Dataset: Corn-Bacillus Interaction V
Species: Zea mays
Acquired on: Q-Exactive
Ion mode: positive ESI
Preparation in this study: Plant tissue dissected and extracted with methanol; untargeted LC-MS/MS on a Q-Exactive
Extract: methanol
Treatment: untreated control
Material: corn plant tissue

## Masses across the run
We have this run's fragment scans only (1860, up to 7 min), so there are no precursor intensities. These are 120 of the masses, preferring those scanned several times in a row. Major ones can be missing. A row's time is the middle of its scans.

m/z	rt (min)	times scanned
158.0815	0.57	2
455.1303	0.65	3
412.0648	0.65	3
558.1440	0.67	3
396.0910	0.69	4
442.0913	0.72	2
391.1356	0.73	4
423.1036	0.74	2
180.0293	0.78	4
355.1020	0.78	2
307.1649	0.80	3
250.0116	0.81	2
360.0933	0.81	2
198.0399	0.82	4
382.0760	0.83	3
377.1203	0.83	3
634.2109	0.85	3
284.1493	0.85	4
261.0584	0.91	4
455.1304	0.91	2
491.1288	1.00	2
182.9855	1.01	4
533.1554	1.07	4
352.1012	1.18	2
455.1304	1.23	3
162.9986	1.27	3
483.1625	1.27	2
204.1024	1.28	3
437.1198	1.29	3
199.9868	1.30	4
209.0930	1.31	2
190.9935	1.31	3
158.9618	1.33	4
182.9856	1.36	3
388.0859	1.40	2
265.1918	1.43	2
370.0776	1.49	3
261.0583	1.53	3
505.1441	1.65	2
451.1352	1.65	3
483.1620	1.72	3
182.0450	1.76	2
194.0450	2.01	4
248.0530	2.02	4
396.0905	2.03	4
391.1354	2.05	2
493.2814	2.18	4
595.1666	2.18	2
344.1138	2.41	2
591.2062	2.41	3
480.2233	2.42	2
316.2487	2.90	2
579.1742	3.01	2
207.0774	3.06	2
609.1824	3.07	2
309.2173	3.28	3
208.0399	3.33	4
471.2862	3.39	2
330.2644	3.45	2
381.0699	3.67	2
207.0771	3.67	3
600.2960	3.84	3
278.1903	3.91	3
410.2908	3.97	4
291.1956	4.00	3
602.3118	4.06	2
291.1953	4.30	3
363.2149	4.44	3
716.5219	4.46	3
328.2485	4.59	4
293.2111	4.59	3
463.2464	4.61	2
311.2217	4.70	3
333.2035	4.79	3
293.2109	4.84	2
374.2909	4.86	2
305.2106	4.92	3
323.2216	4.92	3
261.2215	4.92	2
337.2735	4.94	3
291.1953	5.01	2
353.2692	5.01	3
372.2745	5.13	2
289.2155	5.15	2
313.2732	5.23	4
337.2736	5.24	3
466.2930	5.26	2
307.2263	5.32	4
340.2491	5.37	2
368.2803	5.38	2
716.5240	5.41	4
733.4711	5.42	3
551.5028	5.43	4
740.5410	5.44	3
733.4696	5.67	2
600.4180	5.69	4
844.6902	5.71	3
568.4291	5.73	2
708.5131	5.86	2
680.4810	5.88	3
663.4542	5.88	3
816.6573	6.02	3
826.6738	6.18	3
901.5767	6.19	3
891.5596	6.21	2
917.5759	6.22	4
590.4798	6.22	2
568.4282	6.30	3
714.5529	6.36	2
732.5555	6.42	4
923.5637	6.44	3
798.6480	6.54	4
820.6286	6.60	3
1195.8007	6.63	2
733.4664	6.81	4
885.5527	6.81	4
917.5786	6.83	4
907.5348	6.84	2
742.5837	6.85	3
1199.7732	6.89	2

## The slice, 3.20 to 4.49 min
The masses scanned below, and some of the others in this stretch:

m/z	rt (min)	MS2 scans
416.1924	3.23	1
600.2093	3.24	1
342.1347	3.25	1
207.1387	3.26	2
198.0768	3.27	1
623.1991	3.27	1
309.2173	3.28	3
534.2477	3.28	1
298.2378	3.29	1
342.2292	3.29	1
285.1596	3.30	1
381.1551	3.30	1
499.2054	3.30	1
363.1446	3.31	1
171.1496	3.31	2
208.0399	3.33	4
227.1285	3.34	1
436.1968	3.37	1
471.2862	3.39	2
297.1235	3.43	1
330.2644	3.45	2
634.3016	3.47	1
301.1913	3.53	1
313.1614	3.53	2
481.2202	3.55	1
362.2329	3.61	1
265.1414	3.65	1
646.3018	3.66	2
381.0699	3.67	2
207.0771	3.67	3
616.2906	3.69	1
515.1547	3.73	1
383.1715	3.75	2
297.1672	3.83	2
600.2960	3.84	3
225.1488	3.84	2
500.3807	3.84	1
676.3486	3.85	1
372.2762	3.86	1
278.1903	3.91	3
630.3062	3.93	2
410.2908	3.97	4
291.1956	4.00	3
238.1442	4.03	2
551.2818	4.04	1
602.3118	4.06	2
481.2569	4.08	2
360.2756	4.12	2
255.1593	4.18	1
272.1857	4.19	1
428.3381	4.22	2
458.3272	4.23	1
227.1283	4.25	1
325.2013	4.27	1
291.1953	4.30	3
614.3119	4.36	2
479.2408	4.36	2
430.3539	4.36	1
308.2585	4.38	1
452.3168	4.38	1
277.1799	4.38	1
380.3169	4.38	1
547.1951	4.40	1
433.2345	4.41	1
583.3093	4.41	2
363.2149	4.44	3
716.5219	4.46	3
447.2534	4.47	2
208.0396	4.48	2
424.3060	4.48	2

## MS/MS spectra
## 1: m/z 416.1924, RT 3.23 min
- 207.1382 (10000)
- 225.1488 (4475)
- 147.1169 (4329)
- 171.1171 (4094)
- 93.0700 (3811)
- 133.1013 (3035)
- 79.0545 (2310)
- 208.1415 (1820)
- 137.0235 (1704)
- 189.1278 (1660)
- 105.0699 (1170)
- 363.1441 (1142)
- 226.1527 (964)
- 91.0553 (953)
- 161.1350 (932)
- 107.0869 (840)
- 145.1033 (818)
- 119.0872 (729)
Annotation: C19H30NO9+; most likely C19H26O9 as [M+NH4]+. No structure assigned. This scan alone may not settle the call.
Fragment ions:
- 79.0545 C6H7+
- 91.0553 C7H7+
- 93.0700 C7H9+
- 105.0699 C8H9+
- 133.1013 C10H13+
- 137.0235 C7H5O3+
- 147.1169 C11H15+
- 171.1171 C13H15+
- 189.1278 C13H17O+
- 207.1382 C13H19O2+
- 225.1488 C13H21O3+ (loss of C6H9NO6)
- 363.1441 C19H23O7+ (loss of 2 H2O + NH3)
Ranked candidates for C19H26O9 [M+NH4]+:
- 13% CC(C)c1ccc(COC2OC(COC(=O)CC(=O)O)C(O)C(O)C2O)cc1 (in silico)
- 87% not listed

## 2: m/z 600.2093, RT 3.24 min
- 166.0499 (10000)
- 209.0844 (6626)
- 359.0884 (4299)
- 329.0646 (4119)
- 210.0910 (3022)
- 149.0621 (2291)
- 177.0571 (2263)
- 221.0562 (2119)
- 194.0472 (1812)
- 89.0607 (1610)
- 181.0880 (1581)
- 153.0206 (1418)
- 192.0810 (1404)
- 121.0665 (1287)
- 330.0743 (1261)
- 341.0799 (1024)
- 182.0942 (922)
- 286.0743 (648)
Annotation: Ion formula probably C30H34NO12+. This scan alone may not settle the call.
Fragment ions:
- 89.0607 C4H9O2+
- 166.0499 C8H8NO3+
- 177.0571 C13H7N+•
- 181.0880 C13H11N+•
- 192.0810 C14H10N+
- 209.0844 C14H11NO+•
- 210.0910 C14H12NO+
- 329.0646 C17H13O7+
- 330.0743 C17H14O7+•

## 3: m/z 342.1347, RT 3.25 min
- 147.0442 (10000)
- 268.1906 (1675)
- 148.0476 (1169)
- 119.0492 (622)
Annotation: Candidate ion formulas, none certain: C17H22ClN3NaO+ 0.18.

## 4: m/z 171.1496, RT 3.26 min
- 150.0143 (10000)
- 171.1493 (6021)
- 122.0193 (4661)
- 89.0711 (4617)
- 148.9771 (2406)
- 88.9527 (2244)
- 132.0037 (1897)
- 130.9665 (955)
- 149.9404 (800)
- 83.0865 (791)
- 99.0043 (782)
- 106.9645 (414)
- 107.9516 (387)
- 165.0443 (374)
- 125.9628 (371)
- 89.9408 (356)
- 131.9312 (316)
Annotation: Ion formula probably C9H19N2O+. This spectrum alone may not be enough to confirm it. Much of the strong signal is not assigned to this ion.

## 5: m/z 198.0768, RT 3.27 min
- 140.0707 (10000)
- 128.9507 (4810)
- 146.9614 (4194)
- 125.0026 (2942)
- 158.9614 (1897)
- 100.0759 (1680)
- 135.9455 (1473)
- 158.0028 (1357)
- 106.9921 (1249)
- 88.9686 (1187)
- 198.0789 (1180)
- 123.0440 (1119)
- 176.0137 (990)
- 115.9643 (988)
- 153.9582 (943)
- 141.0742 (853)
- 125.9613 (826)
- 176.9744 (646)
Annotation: Ion formula probably C9H12NO4+. This spectrum alone may not be enough to confirm it. Much of the strong signal is not assigned to this ion.

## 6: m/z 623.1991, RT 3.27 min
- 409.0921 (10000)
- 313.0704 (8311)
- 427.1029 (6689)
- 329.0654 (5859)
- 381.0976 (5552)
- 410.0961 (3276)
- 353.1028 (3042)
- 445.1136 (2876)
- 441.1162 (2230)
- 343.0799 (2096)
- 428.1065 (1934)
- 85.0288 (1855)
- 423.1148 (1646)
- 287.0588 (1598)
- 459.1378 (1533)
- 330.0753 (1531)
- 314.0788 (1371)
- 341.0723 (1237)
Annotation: C29H35O15+; most likely C29H34O15 as [M+H]+. No structure assigned.
Fragment ions:
- 85.0288 C4H5O2+
- 313.0704 C17H13O6+
- 314.0788 C17H14O6+•
- 329.0654 C17H13O7+
- 330.0753 C17H14O7+•
- 341.0723 C11H17O12+
- 343.0799 C18H15O7+
- 353.1028 C20H17O6+
- 381.0976 C21H17O7+
- 423.1148 C16H23O13+
- 427.1029 C22H19O9+ (loss of C7H16O6)
- 445.1136 C22H21O10+ (loss of C7H14O5)

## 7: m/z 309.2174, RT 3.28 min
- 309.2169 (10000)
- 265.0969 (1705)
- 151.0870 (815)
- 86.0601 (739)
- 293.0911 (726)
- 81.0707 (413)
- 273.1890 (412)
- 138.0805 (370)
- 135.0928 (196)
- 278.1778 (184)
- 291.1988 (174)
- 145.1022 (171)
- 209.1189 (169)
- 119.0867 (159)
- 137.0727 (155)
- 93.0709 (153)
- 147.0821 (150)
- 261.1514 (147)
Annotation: Ion formula probably C17H29N2O3+. This scan alone may not settle the call.

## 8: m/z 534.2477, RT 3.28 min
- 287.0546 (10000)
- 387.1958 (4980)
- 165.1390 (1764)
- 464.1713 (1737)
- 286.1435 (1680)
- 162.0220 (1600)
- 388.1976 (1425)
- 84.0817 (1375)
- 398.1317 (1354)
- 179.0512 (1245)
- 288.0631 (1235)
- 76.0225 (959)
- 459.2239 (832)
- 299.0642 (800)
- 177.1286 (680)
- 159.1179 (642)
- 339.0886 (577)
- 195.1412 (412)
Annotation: C23H40N3O9S+; most likely C23H39N3O9S as [M+H]+. No structure assigned. This scan alone may not settle the call.
Fragment ions:
- 76.0225 C2H6NS+
- 84.0817 C5H10N+
- 159.1179 C12H15+
- 162.0220 C5H8NO3S+
- 165.1390 C10H17N2+
- 179.0512 C8H9N3S+•
- 387.1958 C18H31N2O5S+ (loss of C5H9NO4)
- 464.1713 C18H30N3O9S+ (loss of C5H10)

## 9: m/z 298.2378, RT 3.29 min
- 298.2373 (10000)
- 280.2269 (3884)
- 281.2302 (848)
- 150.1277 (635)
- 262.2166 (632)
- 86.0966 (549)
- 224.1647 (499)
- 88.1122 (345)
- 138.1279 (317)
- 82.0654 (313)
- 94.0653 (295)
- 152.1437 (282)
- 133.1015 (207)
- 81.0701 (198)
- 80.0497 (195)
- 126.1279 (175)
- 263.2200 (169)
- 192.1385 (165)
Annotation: C17H32NO3+; most likely C17H31NO3 as [M+H]+. No structure assigned.
Fragment ions:
- 80.0497 C5H6N+
- 81.0701 C6H9+
- 82.0654 C5H8N+
- 86.0966 C5H12N+
- 88.1122 C5H14N+
- 94.0653 C6H8N+
- 126.1279 C8H16N+ (loss of C9H16O3)
- 133.1015 C10H13+
- 138.1279 C9H16N+ (loss of C8H16O3)
- 150.1277 C10H16N+ (loss of C7H16O3)
- 152.1437 C10H18N+ (loss of C7H14O3)
- 224.1647 C13H22NO2+ (loss of C4H10O)
- 262.2166 C17H28NO+ (loss of 2 H2O)
- 280.2269 C17H30NO2+ (loss of H2O)
- 298.2373 C17H32NO3+ (precursor)

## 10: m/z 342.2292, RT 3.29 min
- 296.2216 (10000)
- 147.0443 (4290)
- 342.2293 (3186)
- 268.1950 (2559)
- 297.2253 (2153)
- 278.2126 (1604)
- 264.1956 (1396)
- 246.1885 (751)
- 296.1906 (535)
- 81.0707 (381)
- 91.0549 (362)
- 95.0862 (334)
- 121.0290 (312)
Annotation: Ion formula probably C18H32NO5+.
Fragment ions:
- 147.0443 C9H7O2+
- 264.1956 C16H26NO2+ (loss of C2H6O3)
- 278.2126 C17H28NO2+ (loss of CH2O2 + H2O)
- 296.2216 C17H30NO3+ (loss of CH2O2)
- 342.2293 C18H32NO5+ (precursor)

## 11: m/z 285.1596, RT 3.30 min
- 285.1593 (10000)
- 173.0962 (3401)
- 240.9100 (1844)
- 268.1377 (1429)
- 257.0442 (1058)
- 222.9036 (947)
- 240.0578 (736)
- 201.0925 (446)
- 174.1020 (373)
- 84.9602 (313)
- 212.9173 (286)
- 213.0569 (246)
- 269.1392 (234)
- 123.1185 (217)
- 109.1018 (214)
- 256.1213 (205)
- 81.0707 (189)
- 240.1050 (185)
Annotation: Ion formula probably C17H21N2O2+.

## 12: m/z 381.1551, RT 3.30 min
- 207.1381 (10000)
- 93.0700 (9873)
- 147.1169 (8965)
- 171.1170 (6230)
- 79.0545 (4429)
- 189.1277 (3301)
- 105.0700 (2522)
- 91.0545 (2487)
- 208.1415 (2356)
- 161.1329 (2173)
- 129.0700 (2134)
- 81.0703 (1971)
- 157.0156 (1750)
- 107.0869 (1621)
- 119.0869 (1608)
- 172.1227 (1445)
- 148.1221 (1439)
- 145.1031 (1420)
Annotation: Elutes with scan 1, and together they fit one molecule, C19H26O9, as [M+NH4]+ there and [M+H-H2O]+ here. The ion is then C19H25O8+.
Fragment ions:
- 79.0545 C6H7+
- 81.0703 C6H9+
- 91.0545 C7H7+
- 93.0700 C7H9+
- 105.0700 C8H9+
- 129.0700 C10H9+
- 147.1169 C11H15+
- 161.1329 C12H17+
- 171.1170 C13H15+
- 189.1277 C13H17O+ (loss of C6H8O7)
- 207.1381 C13H19O2+ (loss of C6H6O6)

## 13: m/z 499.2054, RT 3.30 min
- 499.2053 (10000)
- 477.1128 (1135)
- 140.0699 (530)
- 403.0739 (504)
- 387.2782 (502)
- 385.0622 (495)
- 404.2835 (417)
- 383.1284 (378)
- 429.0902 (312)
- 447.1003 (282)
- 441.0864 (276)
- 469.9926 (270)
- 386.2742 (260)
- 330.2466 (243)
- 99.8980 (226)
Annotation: Ion formula probably C20H35O14+. This scan alone may not settle the call.

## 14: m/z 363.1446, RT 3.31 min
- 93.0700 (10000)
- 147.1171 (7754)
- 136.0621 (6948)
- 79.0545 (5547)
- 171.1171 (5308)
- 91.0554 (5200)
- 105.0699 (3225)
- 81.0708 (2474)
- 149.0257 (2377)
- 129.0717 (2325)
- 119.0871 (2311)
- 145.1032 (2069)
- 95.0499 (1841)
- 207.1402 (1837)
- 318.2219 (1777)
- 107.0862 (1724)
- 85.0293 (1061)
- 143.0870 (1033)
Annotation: Comes out with scan 1, and the two masses fit one molecule, C19H26O9, as [M+NH4]+ there and [M+H-2H2O]+ here. So this ion is probably C19H23O7+.
Fragment ions:
- 79.0545 C6H7+
- 81.0708 C6H9+
- 85.0293 C4H5O2+
- 93.0700 C7H9+
- 95.0499 C6H7O+
- 105.0699 C8H9+
- 107.0862 C8H11+
- 147.1171 C11H15+
- 171.1171 C13H15+ (loss of C6H8O7)

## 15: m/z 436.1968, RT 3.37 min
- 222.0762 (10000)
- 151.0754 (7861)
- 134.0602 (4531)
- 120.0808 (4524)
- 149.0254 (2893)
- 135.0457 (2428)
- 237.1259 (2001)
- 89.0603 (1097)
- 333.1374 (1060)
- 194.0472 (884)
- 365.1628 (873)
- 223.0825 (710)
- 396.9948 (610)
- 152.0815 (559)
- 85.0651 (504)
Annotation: Ion formula probably C22H30NO8+. Another ion of the same compound would help confirm this.
Fragment ions:
- 85.0651 C5H9O+
- 89.0603 C4H9O2+
- 151.0754 C9H11O2+
- 222.0762 C11H12NO4+
- 333.1374 C21H19NO3+•

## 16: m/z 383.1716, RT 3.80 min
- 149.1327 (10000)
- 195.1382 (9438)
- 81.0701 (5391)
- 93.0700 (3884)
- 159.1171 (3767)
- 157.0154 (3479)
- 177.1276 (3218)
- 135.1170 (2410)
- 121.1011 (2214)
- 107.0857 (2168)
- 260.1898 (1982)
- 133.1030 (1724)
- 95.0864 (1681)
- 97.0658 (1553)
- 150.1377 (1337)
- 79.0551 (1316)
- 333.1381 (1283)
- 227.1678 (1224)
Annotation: C19H27O8+; most likely C19H26O8 as [M+H]+. No structure assigned.
Fragment ions:
- 79.0551 C6H7+
- 81.0701 C6H9+
- 93.0700 C7H9+
- 95.0864 C7H11+
- 97.0658 C6H9O+
- 107.0857 C8H11+
- 121.1011 C9H13+
- 135.1170 C10H15+
- 149.1327 C11H17+
- 159.1171 C12H15+
- 177.1276 C12H17O+
- 195.1382 C12H19O2+ (loss of C7H8O6)

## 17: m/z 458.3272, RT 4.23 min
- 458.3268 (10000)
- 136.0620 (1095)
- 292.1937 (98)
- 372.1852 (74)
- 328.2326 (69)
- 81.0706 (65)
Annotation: Fragments with one fitting formula: 136.0620 C5H6N5+, 81.0706 C6H9+. Often a marker: 136.0620 (protonated adenine); isomers are possible.

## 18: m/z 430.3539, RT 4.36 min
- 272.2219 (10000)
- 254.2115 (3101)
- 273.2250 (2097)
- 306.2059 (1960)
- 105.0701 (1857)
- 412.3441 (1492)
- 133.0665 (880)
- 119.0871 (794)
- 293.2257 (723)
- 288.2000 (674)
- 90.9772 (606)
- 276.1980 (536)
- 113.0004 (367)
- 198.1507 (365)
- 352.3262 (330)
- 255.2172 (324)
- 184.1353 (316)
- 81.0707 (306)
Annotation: Precursor loses H2O to 412.3441. Candidate ion formulas, none certain: C24H48NO5+ 0.91. If right, neutral C24H47NO5, [M+H]+. Assuming C24H48NO5+: assigned product ions: 412.3441 C24H46NO4+, 272.2219 C15H30NO3+, 254.2115 C15H28NO2+, 105.0701 C8H9+.

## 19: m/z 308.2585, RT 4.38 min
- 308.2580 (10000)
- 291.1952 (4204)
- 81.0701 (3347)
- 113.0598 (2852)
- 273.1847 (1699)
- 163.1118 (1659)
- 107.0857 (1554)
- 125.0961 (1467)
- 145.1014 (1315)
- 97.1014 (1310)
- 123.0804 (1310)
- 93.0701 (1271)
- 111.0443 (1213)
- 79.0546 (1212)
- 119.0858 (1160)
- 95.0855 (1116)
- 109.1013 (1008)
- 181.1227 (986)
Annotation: The ion is C19H34NO2+.
Fragment ions:
- 79.0546 C6H7+
- 81.0701 C6H9+
- 93.0701 C7H9+
- 95.0855 C7H11+
- 97.1014 C7H13+
- 107.0857 C8H11+
- 109.1013 C8H13+ (loss of C11H21NO2)
- 111.0443 C6H7O2+ (loss of C13H27N)
- 113.0598 C6H9O2+ (loss of C13H25N)
- 119.0858 C9H11+ (loss of C10H23NO2)
- 123.0804 C8H11O+ (loss of C11H23NO)
- 125.0961 C8H13O+ (loss of C11H21NO)
- 145.1014 C11H13+
- 163.1118 C11H15O+ (loss of C8H19NO)
- 181.1227 C11H17O2+ (loss of C8H17N)
- 308.2580 C19H34NO2+ (precursor)

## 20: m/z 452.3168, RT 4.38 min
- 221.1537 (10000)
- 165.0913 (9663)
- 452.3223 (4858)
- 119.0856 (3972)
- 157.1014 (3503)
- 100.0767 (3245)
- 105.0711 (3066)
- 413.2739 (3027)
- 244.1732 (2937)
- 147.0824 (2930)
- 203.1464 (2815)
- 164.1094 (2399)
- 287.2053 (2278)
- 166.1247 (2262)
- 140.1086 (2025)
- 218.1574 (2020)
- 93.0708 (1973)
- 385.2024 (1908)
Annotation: Ion formula probably C29H42NO3+. This scan alone may not settle the call.
Fragment ions:
- 93.0708 C7H9+
- 100.0767 C5H10NO+
- 119.0856 C9H11+
- 157.1014 C12H13+
- 165.0913 C10H13O2+
- 221.1537 C14H21O2+

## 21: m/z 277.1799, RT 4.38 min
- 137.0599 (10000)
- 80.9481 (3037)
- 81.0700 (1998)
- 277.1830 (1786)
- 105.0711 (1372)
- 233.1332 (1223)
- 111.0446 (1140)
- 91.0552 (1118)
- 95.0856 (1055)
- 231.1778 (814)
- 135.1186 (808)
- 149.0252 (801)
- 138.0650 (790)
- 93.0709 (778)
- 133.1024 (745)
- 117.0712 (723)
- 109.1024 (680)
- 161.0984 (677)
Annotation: The ion is C17H25O3+. This scan alone may not settle the call.
Fragment ions:
- 81.0700 C6H9+ (loss of C11H16O3)
- 91.0552 C7H7+ (loss of C10H18O3)
- 93.0709 C7H9+ (loss of C10H16O3)
- 95.0856 C7H11+ (loss of C10H14O3)
- 111.0446 C6H7O2+ (loss of C11H18O)
- 137.0599 C8H9O2+ (loss of C9H16O)
- 277.1830 C17H25O3+ (precursor)
Ranked candidates for C17H24O3 [M+H]+:
- 11% Onchidal, C=C1CCCC(C)(C)C1CC=C(C=O)C=COC(C)=O
- 5% (3-formyl-7,11-dimethyldodeca-1,3,6,10-tetraenyl) acetate, CC(=O)OC=CC(C=O)=CCC=C(C)CCC=C(C)C
- 4% CC(=O)OC=CC(C=O)=CCC1C(C)=CCCC1(C)C
- 80% not listed

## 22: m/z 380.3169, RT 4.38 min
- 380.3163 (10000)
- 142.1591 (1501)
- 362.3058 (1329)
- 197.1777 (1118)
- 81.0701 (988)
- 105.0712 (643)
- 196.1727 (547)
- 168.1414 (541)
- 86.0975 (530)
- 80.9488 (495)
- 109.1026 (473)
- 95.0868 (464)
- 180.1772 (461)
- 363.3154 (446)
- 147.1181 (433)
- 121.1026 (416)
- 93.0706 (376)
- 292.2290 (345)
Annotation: Ion formula probably C23H42NO3+. This scan alone may not settle the call.
Fragment ions:
- 81.0701 C6H9+
- 86.0975 C5H12N+
- 93.0706 C7H9+
- 142.1591 C9H20N+
- 362.3058 C23H40NO2+ (loss of H2O)
- 380.3163 C23H42NO3+ (precursor)

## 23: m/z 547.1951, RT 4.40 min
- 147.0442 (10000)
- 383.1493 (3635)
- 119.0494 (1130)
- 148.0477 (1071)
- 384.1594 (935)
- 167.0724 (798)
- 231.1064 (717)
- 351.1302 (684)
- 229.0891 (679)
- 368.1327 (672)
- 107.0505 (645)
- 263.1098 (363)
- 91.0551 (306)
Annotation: Ion formula probably C31H31O9+. This scan alone may not settle the call.
Fragment ions:
- 119.0494 C8H7O+
- 147.0442 C9H7O2+
- 383.1493 C22H23O6+ (loss of C9H8O3)

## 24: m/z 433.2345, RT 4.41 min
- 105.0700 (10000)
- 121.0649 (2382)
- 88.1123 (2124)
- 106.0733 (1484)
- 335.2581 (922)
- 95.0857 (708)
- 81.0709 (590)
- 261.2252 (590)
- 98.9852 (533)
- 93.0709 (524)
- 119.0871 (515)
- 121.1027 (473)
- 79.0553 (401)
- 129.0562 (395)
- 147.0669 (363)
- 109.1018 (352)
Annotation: C21H38O7P+; most likely C21H37O7P as [M+H]+. No structure assigned. Class: Glycerophospholipids. This scan alone may not settle the call.
Fragment ions:
- 81.0709 C6H9+
- 93.0709 C7H9+
- 95.0857 C7H11+
- 98.9852 H4O4P+
- 105.0700 C8H9+
- 121.0649 C8H9O+
- 335.2581 C21H35O3+ (loss of H3PO4)

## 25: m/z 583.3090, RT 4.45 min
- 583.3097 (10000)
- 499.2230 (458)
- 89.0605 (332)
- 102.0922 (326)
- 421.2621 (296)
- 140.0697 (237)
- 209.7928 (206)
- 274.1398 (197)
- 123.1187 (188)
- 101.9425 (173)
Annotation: The ion is C28H48NaO11+. Another ion of the same compound would help confirm this.

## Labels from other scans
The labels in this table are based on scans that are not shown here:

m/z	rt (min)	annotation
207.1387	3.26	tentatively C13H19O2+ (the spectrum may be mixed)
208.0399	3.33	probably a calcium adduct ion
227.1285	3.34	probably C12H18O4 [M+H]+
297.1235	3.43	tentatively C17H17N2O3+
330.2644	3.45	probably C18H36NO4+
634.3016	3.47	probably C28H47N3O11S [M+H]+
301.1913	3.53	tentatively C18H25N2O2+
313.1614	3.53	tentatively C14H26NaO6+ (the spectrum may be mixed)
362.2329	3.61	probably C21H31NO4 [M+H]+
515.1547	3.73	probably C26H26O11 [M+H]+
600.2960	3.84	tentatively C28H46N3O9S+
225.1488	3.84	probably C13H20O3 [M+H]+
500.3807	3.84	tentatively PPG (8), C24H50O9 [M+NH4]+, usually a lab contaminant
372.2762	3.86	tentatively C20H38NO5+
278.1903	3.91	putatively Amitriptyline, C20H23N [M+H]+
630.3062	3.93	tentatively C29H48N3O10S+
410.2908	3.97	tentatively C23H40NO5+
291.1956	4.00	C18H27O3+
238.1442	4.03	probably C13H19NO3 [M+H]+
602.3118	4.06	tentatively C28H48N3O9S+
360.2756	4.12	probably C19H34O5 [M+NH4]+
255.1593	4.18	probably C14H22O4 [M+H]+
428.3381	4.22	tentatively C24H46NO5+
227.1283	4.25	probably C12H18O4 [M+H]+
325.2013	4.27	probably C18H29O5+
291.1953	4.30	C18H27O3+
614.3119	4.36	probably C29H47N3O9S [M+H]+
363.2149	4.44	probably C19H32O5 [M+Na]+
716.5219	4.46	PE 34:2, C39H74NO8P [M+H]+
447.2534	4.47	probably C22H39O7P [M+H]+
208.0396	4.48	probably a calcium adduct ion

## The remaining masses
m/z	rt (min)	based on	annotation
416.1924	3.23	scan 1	probably C19H26O9 [M+NH4]+
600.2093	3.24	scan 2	tentatively C30H34NO12+
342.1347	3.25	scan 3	unlabelled
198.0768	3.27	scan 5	tentatively C9H12NO4+ (the spectrum may be mixed)
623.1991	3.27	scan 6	probably C29H34O15 [M+H]+
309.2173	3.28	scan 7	tentatively C17H29N2O3+
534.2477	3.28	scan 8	probably C23H39N3O9S [M+H]+
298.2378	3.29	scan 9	probably C17H31NO3 [M+H]+
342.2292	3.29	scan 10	tentatively C18H32NO5+
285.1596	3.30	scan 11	tentatively C17H21N2O2+
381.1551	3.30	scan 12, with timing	probably [M+H-H2O]+ of the molecule that gives 416.1924 (C19H26O9)
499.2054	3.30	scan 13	tentatively C20H35O14+
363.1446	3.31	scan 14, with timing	probably [M+H-2H2O]+ of the molecule that gives 416.1924 (C19H26O9)
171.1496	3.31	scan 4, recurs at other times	tentatively C9H19N2O+ (the spectrum may be mixed) (perhaps background, or a peak's tail)
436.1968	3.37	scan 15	tentatively C22H30NO8+
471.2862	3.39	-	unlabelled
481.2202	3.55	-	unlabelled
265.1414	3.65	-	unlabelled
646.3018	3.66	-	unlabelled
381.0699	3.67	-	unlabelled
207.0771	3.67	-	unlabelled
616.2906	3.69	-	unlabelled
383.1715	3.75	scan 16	probably C19H26O8 [M+H]+
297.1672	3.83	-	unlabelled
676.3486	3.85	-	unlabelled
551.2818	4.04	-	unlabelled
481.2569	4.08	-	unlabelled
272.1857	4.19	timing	probably [M+NH4]+ of the molecule that gives 255.1593 (C14H22O4)
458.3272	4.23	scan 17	unlabelled
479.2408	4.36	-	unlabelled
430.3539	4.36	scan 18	unlabelled
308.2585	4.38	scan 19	C19H34NO2+
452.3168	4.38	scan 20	tentatively C29H42NO3+
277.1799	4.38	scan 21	probably C17H25O3+
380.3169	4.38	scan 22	tentatively C23H42NO3+
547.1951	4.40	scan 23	tentatively C31H31O9+
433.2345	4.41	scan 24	probably C21H37O7P [M+H]+
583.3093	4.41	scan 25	probably C28H48NaO11+
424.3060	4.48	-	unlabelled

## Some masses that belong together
- At 3.23 min, 3 masses probably come from one molecule, C19H26O9: 416.1924 [M+NH4]+, 381.1551 [M+H-H2O]+ and 363.1446 [M+H-2H2O]+.
- At 4.18 min, 2 masses probably come from one molecule, C14H22O4: 255.1593 [M+H]+ and 272.1857 [M+NH4]+.